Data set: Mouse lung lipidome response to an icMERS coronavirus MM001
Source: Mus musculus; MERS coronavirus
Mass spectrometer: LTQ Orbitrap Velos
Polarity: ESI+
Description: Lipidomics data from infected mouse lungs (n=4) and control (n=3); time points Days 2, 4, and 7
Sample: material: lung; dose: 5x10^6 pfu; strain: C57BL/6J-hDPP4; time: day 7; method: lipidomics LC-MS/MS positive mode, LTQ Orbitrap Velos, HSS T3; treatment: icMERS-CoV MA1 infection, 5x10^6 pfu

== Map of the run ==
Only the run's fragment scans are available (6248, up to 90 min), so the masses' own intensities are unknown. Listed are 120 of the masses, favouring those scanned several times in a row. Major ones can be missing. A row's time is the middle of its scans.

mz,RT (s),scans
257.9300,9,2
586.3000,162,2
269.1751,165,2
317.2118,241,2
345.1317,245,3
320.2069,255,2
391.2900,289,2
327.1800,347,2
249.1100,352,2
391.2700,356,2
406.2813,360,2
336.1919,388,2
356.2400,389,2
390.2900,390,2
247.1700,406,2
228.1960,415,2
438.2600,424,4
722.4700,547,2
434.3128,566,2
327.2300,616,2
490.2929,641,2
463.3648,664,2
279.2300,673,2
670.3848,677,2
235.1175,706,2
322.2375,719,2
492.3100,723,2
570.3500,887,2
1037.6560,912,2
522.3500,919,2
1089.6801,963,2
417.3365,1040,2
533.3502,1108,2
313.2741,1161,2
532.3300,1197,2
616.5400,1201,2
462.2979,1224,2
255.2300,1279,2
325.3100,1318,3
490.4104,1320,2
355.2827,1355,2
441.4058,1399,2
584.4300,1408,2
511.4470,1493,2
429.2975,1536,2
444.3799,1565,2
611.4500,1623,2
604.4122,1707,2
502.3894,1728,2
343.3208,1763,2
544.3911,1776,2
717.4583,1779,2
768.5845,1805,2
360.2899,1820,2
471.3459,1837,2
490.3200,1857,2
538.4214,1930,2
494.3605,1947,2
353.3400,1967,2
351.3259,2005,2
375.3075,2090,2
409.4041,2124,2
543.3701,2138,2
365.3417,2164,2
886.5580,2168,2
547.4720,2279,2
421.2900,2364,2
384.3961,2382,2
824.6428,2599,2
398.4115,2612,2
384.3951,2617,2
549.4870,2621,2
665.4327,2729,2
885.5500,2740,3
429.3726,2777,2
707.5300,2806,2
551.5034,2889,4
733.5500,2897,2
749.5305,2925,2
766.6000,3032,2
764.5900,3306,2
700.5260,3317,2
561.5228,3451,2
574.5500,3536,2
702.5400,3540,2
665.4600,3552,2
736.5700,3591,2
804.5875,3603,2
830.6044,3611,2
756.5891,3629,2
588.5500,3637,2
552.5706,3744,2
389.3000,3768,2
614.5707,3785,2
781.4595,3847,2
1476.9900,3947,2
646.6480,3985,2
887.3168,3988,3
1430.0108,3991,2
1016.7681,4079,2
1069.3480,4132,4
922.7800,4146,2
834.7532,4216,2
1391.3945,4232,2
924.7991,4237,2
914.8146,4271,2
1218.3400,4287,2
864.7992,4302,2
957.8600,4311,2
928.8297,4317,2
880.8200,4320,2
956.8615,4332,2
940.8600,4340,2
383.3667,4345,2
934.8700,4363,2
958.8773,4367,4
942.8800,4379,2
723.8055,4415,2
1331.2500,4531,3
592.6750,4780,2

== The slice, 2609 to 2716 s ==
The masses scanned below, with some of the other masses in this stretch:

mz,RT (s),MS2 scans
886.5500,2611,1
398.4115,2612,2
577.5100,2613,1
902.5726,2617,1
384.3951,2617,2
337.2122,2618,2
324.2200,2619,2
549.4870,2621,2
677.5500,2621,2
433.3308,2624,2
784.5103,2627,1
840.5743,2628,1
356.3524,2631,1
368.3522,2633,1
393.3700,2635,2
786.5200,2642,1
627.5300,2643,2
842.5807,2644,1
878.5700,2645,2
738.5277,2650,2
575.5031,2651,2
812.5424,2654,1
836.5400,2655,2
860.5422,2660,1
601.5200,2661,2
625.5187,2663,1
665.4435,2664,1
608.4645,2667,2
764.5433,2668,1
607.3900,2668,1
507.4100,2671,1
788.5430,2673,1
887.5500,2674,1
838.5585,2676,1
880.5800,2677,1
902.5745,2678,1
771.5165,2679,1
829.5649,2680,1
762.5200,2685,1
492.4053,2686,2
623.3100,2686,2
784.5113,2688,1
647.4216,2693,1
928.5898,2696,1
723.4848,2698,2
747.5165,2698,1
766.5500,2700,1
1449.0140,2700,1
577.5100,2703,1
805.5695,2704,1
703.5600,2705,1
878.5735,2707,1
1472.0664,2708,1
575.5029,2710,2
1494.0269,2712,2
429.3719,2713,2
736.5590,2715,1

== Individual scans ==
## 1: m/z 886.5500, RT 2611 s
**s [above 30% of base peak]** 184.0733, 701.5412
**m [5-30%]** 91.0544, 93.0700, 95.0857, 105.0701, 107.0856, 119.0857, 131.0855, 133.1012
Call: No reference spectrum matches. No confident formula. Small ions: 119.0857 C9H11+, 105.0701 C8H9+, 95.0857 C7H11+, 93.0700 C7H9+, 91.0544 C7H7+. Commonly read as 91.0544 (benzyl or tropylium), though other structures fit.

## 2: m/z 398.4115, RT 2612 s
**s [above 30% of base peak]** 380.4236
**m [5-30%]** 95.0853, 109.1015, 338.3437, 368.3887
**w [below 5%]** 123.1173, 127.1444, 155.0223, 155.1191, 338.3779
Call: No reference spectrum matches. No confident formula. Small ions: 109.1015 C8H13+, 95.0853 C7H11+.

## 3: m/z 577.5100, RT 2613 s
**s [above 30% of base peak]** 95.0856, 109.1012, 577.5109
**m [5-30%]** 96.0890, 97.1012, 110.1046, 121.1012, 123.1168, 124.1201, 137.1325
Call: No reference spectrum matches. Ranked ion formulas (unconfirmed): C37H70O2P+ 0.75. Small ions: 137.1325 C10H17+, 123.1168 C9H15+, 109.1012 C8H13+, 97.1012 C7H13+, 95.0856 C7H11+.

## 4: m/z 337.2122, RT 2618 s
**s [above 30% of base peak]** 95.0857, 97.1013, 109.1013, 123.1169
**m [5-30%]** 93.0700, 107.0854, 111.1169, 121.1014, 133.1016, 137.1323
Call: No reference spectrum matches. Ranked ion formulas (unconfirmed): C18H29N2O4+ 0.44. Small ions: 123.1169 C9H15+, 121.1014 C9H13+, 109.1013 C8H13+, 97.1013 C7H13+, 95.0857 C7H11+.

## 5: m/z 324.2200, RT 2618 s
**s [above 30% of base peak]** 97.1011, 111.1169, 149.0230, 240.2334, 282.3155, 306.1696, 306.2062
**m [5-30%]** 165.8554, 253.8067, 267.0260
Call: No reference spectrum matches. No confident formula. Small ions: 111.1169 C8H15+, 97.1011 C7H13+.

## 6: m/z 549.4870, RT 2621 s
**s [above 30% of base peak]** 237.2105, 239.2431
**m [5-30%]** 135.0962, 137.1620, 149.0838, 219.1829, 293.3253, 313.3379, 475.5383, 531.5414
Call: Composition C35H65O4+; not identified further. This scan alone may not settle the call.

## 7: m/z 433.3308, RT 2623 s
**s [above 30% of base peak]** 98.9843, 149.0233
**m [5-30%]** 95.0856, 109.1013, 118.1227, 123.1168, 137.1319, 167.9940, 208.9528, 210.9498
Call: Ion formula probably C27H45O4+.

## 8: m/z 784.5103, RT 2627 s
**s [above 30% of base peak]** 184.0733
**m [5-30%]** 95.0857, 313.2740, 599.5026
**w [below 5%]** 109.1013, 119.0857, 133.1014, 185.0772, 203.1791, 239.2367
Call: Fragment formulas: 599.5026 C39H67O4+, 313.2740 C19H37O3+, 184.0733 C5H15NO4P+. Ion C42H75NO10P+, likely [M+H]+ of C42H74NO10P; structure open.

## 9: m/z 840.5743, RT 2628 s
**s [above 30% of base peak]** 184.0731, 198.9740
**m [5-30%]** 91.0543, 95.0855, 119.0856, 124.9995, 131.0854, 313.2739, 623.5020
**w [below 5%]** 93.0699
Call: Likely the lipid PS 40:4 (C46H82NO10P, [M+H]+).

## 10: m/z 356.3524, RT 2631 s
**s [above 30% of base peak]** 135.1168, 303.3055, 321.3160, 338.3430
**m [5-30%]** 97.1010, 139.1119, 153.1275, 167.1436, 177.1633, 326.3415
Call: Ion C22H46NO2+, likely [M+H]+ of C22H45NO2; structure open.

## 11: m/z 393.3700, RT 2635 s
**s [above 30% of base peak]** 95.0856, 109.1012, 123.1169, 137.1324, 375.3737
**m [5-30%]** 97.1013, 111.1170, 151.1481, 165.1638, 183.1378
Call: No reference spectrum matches. No confident formula. Small ions: 151.1481 C11H19+, 137.1324 C10H17+, 123.1169 C9H15+, 109.1012 C8H13+, 95.0856 C7H11+.

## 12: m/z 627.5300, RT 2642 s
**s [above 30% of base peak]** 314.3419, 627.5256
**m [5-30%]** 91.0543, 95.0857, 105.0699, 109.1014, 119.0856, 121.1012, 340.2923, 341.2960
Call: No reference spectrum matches. Ranked ion formulas (unconfirmed): C36H71N2O6+ 0.18. Small ions: 121.1012 C9H13+, 119.0856 C9H11+, 109.1014 C8H13+, 95.0857 C7H11+, 91.0543 C7H7+.

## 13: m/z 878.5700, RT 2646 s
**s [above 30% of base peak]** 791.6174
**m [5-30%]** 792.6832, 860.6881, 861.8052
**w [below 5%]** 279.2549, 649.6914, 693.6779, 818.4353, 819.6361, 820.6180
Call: Composition C52H81NO8P+; not identified further. This scan alone may not settle the call. Much of the strong signal is not assigned to this ion.

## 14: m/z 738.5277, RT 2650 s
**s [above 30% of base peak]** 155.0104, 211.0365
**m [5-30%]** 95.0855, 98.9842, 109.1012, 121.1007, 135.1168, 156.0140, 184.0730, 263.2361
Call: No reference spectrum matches. Ranked ion formulas (unconfirmed): C38H77NO10P+ 0.51. Top candidate: [M+H]+ of C38H76NO10P. Small ions: 135.1168 C10H15+, 121.1007 C9H13+, 109.1012 C8H13+, 95.0855 C7H11+.

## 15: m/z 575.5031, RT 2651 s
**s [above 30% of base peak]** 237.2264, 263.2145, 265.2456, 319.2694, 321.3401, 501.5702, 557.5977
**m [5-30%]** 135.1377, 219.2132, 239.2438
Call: Ion formula probably C37H67O4+.

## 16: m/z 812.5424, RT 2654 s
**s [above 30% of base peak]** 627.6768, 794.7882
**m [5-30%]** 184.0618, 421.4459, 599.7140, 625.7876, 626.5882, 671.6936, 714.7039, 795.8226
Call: Fragments: 626.5882 C42H76NO2+, 184.0618 C8H10NO4+. Ion formula probably C44H79NO10P+. Much of the strong signal is not assigned to this ion.

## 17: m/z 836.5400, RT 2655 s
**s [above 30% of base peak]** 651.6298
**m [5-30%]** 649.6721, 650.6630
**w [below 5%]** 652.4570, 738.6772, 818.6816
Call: Composition C46H79NO10P+; not identified further. This scan alone may not settle the call. Much of the strong signal is not assigned to this ion.

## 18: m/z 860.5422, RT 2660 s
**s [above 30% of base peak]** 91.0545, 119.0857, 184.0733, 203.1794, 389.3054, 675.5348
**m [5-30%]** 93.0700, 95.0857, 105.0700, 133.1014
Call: Fragments: 389.3054 C25H41O3+, 203.1794 C15H23+, 133.1014 C10H13+, 119.0857 C9H11+, 105.0700 C8H9+, 91.0545 C7H7+. Fragments are those of a phosphatidylserine. Mass fits PS 42:8, C48H78NO10P, as [M+H]+.

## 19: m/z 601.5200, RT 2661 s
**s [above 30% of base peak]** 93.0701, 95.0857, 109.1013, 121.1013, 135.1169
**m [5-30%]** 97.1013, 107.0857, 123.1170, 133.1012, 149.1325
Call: Ion C39H69O4+, likely [M+H-H2O]+ of C39H70O5; structure open.

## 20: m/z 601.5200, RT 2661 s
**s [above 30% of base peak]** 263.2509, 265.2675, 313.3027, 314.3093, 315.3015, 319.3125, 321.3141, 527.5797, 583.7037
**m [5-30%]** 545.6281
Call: Ion formula probably C39H69O4+. This scan alone may not settle the call.

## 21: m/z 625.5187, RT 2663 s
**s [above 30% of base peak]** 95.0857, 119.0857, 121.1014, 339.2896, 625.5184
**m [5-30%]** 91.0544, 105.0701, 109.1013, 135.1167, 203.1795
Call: Ion C41H69O4+, likely [M+H-H2O]+ of C41H70O5; structure open.

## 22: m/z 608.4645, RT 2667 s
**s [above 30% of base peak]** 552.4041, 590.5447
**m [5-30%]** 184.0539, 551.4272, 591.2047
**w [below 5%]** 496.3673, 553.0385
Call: Composition C32H67NO7P+; not identified further. This scan alone may not settle the call. Much of the strong signal is not assigned to this ion.

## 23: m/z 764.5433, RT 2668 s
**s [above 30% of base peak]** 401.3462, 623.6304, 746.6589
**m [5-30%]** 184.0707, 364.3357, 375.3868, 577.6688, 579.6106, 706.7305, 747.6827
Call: Ion formula probably C40H79NO10P+. Much of the strong signal is not assigned to this ion.

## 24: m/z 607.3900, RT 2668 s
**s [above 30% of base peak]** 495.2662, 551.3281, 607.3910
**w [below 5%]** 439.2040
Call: Ion formula probably C38H56O4P+.
Structure candidates for C38H55O4P [M+H]+, most likely first: CC(C)(C)c1ccc(OP(=O)(Oc2ccc(C(C)(C)C)cc2C(C)(C)C)Oc2ccc(C(C)(C)C)cc2C(C)(C)C)cc1 (in silico): 0.14; none of these: 0.86

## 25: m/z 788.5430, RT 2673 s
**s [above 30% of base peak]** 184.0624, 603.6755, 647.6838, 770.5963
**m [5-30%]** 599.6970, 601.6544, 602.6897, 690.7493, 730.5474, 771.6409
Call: Ion formula probably C42H79NO10P+. Much of the strong signal is not assigned to this ion.

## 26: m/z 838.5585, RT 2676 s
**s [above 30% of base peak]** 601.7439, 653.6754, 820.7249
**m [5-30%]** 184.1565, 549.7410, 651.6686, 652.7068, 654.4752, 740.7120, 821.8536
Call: Ion formula probably C46H81NO10P+. Much of the strong signal is not assigned to this ion.

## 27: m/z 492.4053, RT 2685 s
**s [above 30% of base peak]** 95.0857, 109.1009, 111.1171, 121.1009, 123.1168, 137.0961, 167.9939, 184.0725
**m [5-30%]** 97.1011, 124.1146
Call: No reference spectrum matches. Ranked ion formulas (unconfirmed): C30H54NO4+ 0.59. Top candidate: [M+H]+ of C30H53NO4. Small ions: 123.1168 C9H15+, 121.1009 C9H13+, 111.1171 C8H15+, 109.1009 C8H13+, 95.0857 C7H11+.

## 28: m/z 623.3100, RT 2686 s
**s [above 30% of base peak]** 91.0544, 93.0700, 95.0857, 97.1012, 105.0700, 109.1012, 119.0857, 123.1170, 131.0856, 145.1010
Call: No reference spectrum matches. No confident formula. Small ions: 131.0856 C10H11+, 119.0857 C9H11+, 109.1012 C8H13+, 95.0857 C7H11+, 93.0700 C7H9+.

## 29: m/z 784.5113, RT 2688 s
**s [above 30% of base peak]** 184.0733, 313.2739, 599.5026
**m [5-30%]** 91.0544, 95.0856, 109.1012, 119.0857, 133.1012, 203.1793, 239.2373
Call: Lipid: PS 36:4 (C42H74NO10P, [M+H]+).

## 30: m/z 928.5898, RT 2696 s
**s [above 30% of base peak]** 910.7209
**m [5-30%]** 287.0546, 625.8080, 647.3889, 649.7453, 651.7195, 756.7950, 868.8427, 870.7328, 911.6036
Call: Ion formula probably C49H87NO13P+. Much of the strong signal is not assigned to this ion.

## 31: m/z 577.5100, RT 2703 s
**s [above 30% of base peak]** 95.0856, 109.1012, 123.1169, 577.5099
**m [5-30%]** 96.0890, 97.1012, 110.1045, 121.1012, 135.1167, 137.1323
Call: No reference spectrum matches. Ranked ion formulas (unconfirmed): C37H70O2P+ 0.76. Small ions: 123.1169 C9H15+, 121.1012 C9H13+, 109.1012 C8H13+, 97.1012 C7H13+, 95.0856 C7H11+.

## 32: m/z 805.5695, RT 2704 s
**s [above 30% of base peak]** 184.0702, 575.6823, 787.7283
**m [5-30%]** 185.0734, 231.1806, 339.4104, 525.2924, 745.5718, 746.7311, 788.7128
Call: Ion formula probably C42H82N2O10P+.

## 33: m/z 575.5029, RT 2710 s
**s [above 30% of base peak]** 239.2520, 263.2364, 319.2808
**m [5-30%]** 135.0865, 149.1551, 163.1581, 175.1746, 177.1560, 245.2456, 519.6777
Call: Ion formula probably C37H67O4+.

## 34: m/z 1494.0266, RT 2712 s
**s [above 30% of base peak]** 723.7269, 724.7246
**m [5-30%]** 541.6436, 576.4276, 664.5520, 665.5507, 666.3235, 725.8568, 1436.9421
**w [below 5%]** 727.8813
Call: Ion formula probably C80H151O20P2+. Another ion of the same compound would help confirm this. Much of the strong signal is not assigned to this ion.

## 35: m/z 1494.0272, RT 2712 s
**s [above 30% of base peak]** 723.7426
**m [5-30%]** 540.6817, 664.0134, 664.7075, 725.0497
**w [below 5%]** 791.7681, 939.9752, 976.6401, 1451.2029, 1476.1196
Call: Ion formula probably C80H151O20P2+. Another ion of the same compound would help confirm this. Much of the strong signal is not assigned to this ion.

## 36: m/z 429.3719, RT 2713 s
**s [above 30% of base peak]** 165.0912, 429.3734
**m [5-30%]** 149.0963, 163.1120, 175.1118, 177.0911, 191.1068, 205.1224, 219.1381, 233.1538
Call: Composition C29H49O2+; not identified further. Class: Prenol lipids.

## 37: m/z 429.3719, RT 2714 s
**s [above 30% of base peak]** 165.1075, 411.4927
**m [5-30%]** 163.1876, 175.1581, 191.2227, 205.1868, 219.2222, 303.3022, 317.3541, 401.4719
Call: Composition C29H49O2+; not identified further. This scan alone may not settle the call. Much of the strong signal is not assigned to this ion.

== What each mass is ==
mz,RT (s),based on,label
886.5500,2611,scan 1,unknown
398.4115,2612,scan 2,unknown
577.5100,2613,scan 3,unknown
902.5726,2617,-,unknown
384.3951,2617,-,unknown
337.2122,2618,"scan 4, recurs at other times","unknown (perhaps background, or a peak's tail)"
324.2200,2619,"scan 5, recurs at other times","unknown (perhaps background, or a peak's tail)"
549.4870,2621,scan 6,probably C35H65O4+
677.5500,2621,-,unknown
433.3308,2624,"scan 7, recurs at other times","tentatively C27H45O4+ (perhaps background, or a peak's tail)"
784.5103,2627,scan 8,probably C42H74NO10P [M+H]+
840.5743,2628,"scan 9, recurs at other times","likely PS 40:4, C46H82NO10P [M+H]+ (perhaps background, or a peak's tail)"
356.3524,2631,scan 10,probably C22H45NO2 [M+H]+
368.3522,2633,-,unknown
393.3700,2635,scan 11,unknown
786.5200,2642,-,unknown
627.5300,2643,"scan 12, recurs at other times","unknown (perhaps background, or a peak's tail)"
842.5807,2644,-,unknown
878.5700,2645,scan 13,probably C52H81NO8P+ (the spectrum may be mixed)
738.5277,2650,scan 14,unknown
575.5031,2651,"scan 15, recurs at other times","tentatively C37H67O4+ (perhaps background, or a peak's tail)"
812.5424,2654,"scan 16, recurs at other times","tentatively C44H79NO10P+ (the spectrum may be mixed) (perhaps background, or a peak's tail)"
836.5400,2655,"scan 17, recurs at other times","probably C46H79NO10P+ (the spectrum may be mixed) (perhaps background, or a peak's tail)"
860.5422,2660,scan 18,"PS 42:8, C48H78NO10P [M+H]+"
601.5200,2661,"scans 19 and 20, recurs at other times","probably C39H70O5 [M+H-H2O]+ (perhaps background, or a peak's tail)"
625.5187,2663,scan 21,probably C41H70O5 [M+H-H2O]+
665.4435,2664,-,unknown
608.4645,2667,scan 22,probably C32H67NO7P+ (the spectrum may be mixed)
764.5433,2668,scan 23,tentatively C40H79NO10P+ (the spectrum may be mixed)
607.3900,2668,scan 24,tentatively C38H56O4P+
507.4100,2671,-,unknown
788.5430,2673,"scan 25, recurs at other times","tentatively C42H79NO10P+ (the spectrum may be mixed) (perhaps background, or a peak's tail)"
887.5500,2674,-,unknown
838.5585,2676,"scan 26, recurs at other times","tentatively C46H81NO10P+ (the spectrum may be mixed) (perhaps background, or a peak's tail)"
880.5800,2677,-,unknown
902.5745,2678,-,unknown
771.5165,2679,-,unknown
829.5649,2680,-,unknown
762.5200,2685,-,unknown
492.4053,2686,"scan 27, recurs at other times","unknown (perhaps background, or a peak's tail)"
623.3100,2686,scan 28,unknown
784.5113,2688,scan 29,"PS 36:4, C42H74NO10P [M+H]+"
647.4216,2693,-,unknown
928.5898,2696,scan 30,tentatively C49H87NO13P+ (the spectrum may be mixed)
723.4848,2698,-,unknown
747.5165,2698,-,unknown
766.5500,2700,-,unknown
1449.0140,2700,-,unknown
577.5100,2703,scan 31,unknown
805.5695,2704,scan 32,tentatively C42H82N2O10P+
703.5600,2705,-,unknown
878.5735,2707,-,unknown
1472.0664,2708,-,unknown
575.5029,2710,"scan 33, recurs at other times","tentatively C37H67O4+ (perhaps background, or a peak's tail)"
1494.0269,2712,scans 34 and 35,tentatively C80H151O20P2+ (the spectrum may be mixed)
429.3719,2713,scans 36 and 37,C29H49O2+
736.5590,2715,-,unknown